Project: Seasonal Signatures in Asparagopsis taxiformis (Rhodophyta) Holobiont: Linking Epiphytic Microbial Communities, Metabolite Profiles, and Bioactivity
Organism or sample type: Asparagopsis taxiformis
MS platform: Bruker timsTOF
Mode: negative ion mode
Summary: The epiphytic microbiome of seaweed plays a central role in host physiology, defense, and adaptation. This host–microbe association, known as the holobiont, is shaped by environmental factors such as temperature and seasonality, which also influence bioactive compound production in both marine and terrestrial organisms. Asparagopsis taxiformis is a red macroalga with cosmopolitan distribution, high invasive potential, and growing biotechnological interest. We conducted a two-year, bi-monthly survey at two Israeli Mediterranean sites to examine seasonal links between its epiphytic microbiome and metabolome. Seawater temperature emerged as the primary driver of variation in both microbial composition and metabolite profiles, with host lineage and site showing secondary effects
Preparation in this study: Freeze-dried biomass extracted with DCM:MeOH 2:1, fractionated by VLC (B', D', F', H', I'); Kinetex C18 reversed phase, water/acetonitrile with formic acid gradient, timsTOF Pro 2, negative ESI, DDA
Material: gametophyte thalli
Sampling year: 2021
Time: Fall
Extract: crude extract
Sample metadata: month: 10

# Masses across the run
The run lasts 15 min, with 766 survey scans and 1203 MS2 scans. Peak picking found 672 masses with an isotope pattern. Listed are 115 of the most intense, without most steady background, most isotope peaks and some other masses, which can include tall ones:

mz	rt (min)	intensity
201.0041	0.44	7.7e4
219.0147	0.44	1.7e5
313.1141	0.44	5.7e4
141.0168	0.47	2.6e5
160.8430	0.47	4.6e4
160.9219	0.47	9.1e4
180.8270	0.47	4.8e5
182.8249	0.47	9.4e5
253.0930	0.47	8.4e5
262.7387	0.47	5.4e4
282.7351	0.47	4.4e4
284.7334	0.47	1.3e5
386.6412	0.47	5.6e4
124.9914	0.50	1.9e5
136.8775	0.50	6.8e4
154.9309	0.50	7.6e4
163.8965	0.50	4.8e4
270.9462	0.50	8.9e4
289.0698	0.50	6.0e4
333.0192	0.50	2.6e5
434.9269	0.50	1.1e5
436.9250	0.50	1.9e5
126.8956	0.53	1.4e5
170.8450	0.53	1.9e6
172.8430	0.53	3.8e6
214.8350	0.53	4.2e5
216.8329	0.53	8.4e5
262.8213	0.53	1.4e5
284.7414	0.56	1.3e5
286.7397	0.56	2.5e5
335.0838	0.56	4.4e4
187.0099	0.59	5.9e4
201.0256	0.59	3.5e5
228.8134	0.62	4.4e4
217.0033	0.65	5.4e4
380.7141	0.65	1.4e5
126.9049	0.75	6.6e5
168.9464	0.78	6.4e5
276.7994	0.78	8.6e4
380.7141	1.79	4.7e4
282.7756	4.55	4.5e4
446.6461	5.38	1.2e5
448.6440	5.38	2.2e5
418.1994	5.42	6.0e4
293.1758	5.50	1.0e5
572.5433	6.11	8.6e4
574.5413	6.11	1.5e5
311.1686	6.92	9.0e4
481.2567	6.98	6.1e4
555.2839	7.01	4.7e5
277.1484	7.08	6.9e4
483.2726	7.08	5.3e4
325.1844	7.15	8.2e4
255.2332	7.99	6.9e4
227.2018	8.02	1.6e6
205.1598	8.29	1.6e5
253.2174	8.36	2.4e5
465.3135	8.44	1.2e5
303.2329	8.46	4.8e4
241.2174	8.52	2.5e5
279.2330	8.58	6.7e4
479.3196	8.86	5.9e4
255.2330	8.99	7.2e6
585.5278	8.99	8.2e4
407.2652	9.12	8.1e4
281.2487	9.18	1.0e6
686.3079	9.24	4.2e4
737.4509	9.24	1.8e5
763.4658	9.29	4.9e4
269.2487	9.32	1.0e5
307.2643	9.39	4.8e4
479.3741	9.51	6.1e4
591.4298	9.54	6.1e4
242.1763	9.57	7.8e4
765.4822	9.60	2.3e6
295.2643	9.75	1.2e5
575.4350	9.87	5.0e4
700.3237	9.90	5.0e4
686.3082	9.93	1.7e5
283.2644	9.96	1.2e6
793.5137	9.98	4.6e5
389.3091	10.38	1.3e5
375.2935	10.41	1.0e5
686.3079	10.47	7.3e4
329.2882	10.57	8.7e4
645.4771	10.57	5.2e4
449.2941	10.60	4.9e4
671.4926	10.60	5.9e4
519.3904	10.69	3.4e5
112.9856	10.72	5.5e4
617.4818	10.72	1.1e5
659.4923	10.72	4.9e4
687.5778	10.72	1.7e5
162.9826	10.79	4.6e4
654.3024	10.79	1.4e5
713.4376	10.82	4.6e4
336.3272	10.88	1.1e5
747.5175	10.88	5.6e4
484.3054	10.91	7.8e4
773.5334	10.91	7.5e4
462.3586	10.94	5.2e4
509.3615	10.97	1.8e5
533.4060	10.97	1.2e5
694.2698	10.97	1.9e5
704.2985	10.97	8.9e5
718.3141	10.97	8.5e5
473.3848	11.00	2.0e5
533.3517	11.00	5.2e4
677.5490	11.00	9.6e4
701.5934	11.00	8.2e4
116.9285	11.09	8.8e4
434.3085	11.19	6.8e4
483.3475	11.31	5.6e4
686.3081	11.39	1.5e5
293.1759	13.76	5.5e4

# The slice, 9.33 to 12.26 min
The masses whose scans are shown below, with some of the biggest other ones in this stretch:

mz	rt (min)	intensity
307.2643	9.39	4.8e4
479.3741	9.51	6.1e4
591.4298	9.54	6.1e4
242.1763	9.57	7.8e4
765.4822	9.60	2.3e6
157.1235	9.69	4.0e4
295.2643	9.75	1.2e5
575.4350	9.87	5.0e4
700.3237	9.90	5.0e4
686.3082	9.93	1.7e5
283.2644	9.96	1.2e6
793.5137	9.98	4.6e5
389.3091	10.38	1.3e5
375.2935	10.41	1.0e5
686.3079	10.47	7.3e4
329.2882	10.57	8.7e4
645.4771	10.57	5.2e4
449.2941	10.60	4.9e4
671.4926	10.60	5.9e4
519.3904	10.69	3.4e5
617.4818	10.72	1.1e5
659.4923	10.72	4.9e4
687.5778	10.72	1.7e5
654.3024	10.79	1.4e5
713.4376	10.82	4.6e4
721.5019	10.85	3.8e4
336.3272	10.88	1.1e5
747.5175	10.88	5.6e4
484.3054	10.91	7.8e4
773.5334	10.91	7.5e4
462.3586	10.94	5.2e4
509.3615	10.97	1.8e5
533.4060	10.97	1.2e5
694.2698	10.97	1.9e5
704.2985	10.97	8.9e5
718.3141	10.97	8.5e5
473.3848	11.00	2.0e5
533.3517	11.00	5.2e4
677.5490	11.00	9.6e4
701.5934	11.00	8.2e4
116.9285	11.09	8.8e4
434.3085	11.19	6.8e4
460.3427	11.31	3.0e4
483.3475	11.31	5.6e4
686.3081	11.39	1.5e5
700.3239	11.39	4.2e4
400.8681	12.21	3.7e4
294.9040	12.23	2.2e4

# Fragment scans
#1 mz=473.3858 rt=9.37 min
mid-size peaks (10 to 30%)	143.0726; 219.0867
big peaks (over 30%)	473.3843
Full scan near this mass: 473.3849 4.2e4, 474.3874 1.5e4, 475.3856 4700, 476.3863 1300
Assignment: Ion formula probably C27H53O6-. Another ion of the same compound would help confirm this.

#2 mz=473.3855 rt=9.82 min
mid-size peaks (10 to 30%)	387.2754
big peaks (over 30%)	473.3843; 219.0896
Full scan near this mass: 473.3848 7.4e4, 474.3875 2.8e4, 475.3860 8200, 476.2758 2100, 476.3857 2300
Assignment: Ion formula probably C27H53O6-. Another ion of the same compound would help confirm this.

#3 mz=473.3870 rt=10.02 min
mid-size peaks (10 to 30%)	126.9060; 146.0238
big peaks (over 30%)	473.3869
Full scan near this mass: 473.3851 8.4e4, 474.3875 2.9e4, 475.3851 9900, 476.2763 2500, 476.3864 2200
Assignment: Ion formula probably C27H53O6-. Another ion of the same compound would help confirm this.

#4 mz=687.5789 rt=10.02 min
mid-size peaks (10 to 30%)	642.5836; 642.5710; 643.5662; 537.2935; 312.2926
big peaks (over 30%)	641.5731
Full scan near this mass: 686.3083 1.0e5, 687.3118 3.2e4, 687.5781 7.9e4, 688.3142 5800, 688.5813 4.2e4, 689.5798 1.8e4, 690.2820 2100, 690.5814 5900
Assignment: Reads as inorganic or metal-containing ion.

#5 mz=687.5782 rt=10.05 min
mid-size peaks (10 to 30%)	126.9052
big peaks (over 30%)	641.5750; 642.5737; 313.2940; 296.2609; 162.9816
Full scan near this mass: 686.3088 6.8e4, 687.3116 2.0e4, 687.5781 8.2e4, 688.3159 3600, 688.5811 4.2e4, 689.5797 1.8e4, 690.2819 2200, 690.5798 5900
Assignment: Reads as inorganic or metal-containing ion.

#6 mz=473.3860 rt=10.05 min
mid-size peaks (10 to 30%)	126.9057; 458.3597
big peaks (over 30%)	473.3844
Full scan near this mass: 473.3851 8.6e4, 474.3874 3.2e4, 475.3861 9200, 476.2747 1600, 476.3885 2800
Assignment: Ion formula probably C27H53O6-. Another ion of the same compound would help confirm this.

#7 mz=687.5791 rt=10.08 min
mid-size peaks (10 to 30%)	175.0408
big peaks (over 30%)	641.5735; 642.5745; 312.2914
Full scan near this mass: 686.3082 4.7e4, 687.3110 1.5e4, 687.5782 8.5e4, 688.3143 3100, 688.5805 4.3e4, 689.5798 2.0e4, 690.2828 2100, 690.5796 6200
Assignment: Reads as inorganic or metal-containing ion.

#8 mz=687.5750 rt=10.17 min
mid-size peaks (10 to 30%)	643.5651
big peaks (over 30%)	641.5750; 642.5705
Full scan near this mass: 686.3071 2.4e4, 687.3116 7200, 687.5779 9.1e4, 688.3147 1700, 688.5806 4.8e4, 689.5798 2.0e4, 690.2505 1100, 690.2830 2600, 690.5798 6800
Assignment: Reads as inorganic or metal-containing ion.

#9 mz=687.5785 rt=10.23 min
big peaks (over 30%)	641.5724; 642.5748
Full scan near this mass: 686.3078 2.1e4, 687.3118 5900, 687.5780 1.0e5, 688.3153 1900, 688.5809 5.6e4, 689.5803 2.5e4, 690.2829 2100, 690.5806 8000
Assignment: Reads as inorganic or metal-containing ion.

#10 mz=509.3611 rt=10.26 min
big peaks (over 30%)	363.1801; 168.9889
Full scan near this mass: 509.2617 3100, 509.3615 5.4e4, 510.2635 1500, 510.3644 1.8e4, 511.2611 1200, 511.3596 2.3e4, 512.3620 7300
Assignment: Ion formula probably C27H54ClO6-. Another ion of the same compound would help confirm this. Some main peaks are unassigned, so the spectrum may be mixed.

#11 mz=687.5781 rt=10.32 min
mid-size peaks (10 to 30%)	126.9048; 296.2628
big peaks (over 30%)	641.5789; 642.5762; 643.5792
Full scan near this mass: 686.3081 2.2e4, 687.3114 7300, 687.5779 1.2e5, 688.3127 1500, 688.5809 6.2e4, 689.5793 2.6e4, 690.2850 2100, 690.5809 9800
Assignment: Reads as inorganic or metal-containing ion.

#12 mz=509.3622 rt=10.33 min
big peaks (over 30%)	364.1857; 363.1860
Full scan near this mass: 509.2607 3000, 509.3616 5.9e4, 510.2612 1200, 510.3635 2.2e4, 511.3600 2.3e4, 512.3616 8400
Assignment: Ion formula probably C27H54ClO6-. Another ion of the same compound would help confirm this. Some main peaks are unassigned, so the spectrum may be mixed.

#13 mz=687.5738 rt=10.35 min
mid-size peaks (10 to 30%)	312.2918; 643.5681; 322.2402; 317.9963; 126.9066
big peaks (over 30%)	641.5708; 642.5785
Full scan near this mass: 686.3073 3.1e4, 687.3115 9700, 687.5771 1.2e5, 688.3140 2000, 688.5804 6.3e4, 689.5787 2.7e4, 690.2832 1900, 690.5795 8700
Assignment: Reads as inorganic or metal-containing ion.

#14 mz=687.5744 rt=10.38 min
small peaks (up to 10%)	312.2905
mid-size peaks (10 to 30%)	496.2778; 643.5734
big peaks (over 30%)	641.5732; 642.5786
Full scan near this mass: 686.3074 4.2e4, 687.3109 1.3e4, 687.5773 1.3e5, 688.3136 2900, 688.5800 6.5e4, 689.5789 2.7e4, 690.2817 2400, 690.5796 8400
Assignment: Reads as inorganic or metal-containing ion.

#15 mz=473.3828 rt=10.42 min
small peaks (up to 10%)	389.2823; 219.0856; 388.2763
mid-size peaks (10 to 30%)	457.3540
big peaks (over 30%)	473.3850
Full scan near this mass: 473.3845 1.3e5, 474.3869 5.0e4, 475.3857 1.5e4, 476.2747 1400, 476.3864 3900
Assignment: Ion formula probably C27H53O6-. This scan alone may not settle the call.

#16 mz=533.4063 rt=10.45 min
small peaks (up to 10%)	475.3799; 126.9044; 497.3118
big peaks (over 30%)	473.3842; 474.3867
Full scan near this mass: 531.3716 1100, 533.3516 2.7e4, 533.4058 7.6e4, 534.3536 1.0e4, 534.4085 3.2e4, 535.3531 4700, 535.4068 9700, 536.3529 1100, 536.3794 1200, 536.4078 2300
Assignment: Ion formula probably C29H57O8-. Another ion of the same compound would help confirm this.
Peaks:
  473.3842 C27H53O6- (loss of C2H4O2)

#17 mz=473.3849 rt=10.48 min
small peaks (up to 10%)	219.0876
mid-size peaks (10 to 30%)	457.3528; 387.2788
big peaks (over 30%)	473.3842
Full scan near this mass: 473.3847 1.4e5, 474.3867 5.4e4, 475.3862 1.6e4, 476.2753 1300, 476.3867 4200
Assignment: Comes out with scan 16, and the two masses fit one molecule, C27H54O6, as [M+CH3COO]- there and [M-H]- here. That would make the ion C27H53O6-.
Peaks:
  219.0876 C9H15O6-
  457.3528 C26H49O6- (loss of CH4)
  473.3842 C27H53O6- precursor

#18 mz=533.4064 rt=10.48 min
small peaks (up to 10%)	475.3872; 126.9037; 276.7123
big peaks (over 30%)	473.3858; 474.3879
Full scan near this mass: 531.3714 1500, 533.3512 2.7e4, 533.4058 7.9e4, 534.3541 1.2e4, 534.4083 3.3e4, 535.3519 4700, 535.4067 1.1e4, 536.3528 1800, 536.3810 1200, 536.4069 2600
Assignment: Ion formula probably C29H57O8-. Another ion of the same compound would help confirm this.
Peaks:
  473.3858 C27H53O6- (loss of C2H4O2)

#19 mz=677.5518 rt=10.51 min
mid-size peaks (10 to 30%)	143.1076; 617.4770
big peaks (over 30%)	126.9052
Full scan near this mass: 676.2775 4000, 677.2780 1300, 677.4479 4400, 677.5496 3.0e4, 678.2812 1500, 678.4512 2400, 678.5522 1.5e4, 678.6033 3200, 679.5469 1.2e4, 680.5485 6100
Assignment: Reads as inorganic or metal-containing ion. This scan alone may not settle the call.

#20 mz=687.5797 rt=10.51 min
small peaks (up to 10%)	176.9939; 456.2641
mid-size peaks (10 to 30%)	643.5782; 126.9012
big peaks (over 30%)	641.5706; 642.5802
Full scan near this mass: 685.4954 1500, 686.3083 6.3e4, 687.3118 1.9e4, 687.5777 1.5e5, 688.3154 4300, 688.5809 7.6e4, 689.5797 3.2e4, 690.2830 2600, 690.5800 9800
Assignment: Reads as inorganic or metal-containing ion.

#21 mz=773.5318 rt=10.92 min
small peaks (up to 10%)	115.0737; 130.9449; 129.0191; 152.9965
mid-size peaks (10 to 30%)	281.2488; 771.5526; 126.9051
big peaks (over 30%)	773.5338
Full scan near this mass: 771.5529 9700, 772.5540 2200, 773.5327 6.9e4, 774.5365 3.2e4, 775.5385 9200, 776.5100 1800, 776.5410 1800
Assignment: PG 18:1_18:1, C42H79O10P, [M-H]-; phosphatidylglycerol (or its isomer BMP) by its class-specific fragments.
Peaks:
  129.0191 C5H5O4-
  152.9965 C3H6O5P-
  281.2488 C18H33O2-
  773.5338 C42H78O10P- precursor

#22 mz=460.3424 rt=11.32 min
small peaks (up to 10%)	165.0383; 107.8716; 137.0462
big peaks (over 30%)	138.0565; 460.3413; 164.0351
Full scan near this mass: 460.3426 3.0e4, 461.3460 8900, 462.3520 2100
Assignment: Ion formula probably C28H46NO4-.
Peaks:
  138.0565 C7H8NO2-
  164.0351 C8H6NO3-
  460.3413 C28H46NO4- precursor
Chance of each structure for C28H47NO4 [M-H]-:
  CC(=CCOC(=O)CCC1=C(C)C(O)=NC1=O)CCCC(C)CCCC(C)CCCC(C)C: 45%
  not listed: 55%

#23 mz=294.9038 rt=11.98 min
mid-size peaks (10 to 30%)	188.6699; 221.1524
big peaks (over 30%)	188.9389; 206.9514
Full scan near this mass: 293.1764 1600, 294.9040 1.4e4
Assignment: Reads as inorganic or metal-containing ion.

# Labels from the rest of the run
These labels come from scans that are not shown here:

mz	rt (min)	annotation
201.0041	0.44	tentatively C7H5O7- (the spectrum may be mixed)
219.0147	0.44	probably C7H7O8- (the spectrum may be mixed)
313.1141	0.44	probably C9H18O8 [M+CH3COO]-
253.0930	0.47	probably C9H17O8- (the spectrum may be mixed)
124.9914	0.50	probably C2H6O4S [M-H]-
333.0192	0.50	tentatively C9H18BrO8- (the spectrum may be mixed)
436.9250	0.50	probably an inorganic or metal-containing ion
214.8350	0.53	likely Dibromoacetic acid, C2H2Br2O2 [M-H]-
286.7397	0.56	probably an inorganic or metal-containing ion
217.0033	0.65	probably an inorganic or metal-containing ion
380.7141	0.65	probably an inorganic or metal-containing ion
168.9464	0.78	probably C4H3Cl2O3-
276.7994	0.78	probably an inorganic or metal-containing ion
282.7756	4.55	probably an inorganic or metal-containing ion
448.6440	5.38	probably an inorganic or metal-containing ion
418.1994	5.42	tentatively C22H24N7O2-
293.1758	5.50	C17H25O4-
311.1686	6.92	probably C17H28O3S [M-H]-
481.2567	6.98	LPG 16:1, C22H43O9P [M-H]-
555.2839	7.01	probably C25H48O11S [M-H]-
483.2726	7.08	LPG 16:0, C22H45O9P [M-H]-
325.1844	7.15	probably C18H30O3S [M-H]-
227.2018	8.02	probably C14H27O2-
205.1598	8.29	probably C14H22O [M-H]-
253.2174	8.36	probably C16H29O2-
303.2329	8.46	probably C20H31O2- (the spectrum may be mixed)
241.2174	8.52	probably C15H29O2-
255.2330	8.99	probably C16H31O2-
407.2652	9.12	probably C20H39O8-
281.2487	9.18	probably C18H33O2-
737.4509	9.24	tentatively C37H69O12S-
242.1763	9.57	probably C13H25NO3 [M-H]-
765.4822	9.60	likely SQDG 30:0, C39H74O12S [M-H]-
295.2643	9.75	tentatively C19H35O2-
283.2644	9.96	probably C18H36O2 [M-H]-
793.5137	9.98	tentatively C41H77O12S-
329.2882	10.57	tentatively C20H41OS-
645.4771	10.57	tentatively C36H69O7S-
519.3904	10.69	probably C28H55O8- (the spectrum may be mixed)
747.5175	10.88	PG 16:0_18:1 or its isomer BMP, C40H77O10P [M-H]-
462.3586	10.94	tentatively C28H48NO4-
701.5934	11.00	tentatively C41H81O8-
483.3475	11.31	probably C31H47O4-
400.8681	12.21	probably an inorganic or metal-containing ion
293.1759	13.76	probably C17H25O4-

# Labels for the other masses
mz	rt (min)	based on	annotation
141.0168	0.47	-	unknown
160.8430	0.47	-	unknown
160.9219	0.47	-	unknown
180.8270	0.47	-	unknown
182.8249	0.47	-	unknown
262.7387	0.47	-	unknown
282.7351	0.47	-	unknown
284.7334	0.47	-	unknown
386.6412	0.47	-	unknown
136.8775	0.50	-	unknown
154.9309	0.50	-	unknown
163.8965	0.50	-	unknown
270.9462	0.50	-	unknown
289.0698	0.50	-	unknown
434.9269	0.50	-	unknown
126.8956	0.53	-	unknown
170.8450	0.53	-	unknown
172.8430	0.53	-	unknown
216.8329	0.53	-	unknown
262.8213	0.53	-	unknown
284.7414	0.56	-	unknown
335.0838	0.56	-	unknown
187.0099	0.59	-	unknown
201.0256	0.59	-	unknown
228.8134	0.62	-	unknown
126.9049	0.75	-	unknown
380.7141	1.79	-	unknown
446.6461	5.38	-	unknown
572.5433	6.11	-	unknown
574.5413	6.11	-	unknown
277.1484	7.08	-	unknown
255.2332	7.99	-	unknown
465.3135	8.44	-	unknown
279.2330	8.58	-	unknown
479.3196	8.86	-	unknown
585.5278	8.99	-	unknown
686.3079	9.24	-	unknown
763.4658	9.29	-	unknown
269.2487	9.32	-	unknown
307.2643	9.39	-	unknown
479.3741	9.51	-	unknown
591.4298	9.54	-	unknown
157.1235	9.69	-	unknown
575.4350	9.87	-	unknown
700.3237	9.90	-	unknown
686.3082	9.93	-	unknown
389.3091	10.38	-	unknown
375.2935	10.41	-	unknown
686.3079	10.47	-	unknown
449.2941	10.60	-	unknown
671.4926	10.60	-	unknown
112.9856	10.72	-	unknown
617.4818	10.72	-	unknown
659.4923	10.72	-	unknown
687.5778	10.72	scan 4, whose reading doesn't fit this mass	unknown
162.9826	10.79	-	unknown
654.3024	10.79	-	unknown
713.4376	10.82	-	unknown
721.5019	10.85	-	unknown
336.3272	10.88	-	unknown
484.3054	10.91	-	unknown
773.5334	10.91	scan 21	PG 18:1_18:1 or its isomer BMP, C42H79O10P [M-H]-
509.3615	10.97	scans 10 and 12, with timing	probably [M+Cl]- of the molecule that gives 533.4060 (tentatively C27H54O6)
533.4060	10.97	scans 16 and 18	tentatively C29H57O8-, which with 473.3848 and 509.3615 fits [M+CH3COO]- of C27H54O6
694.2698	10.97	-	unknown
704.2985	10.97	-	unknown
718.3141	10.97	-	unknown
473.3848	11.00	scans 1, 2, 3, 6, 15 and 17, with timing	probably [M-H]- of the molecule that gives 533.4060 (tentatively C27H54O6)
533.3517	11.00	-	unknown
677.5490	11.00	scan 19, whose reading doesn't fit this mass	unknown
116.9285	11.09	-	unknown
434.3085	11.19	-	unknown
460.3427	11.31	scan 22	tentatively C28H46NO4-
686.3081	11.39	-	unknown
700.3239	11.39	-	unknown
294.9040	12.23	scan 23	probably an inorganic or metal-containing ion

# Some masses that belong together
- At 10.97 min, 3 masses probably come from one molecule, C27H54O6: 533.4060 [M+CH3COO]-, 473.3848 [M-H]- and 509.3615 [M+Cl]-.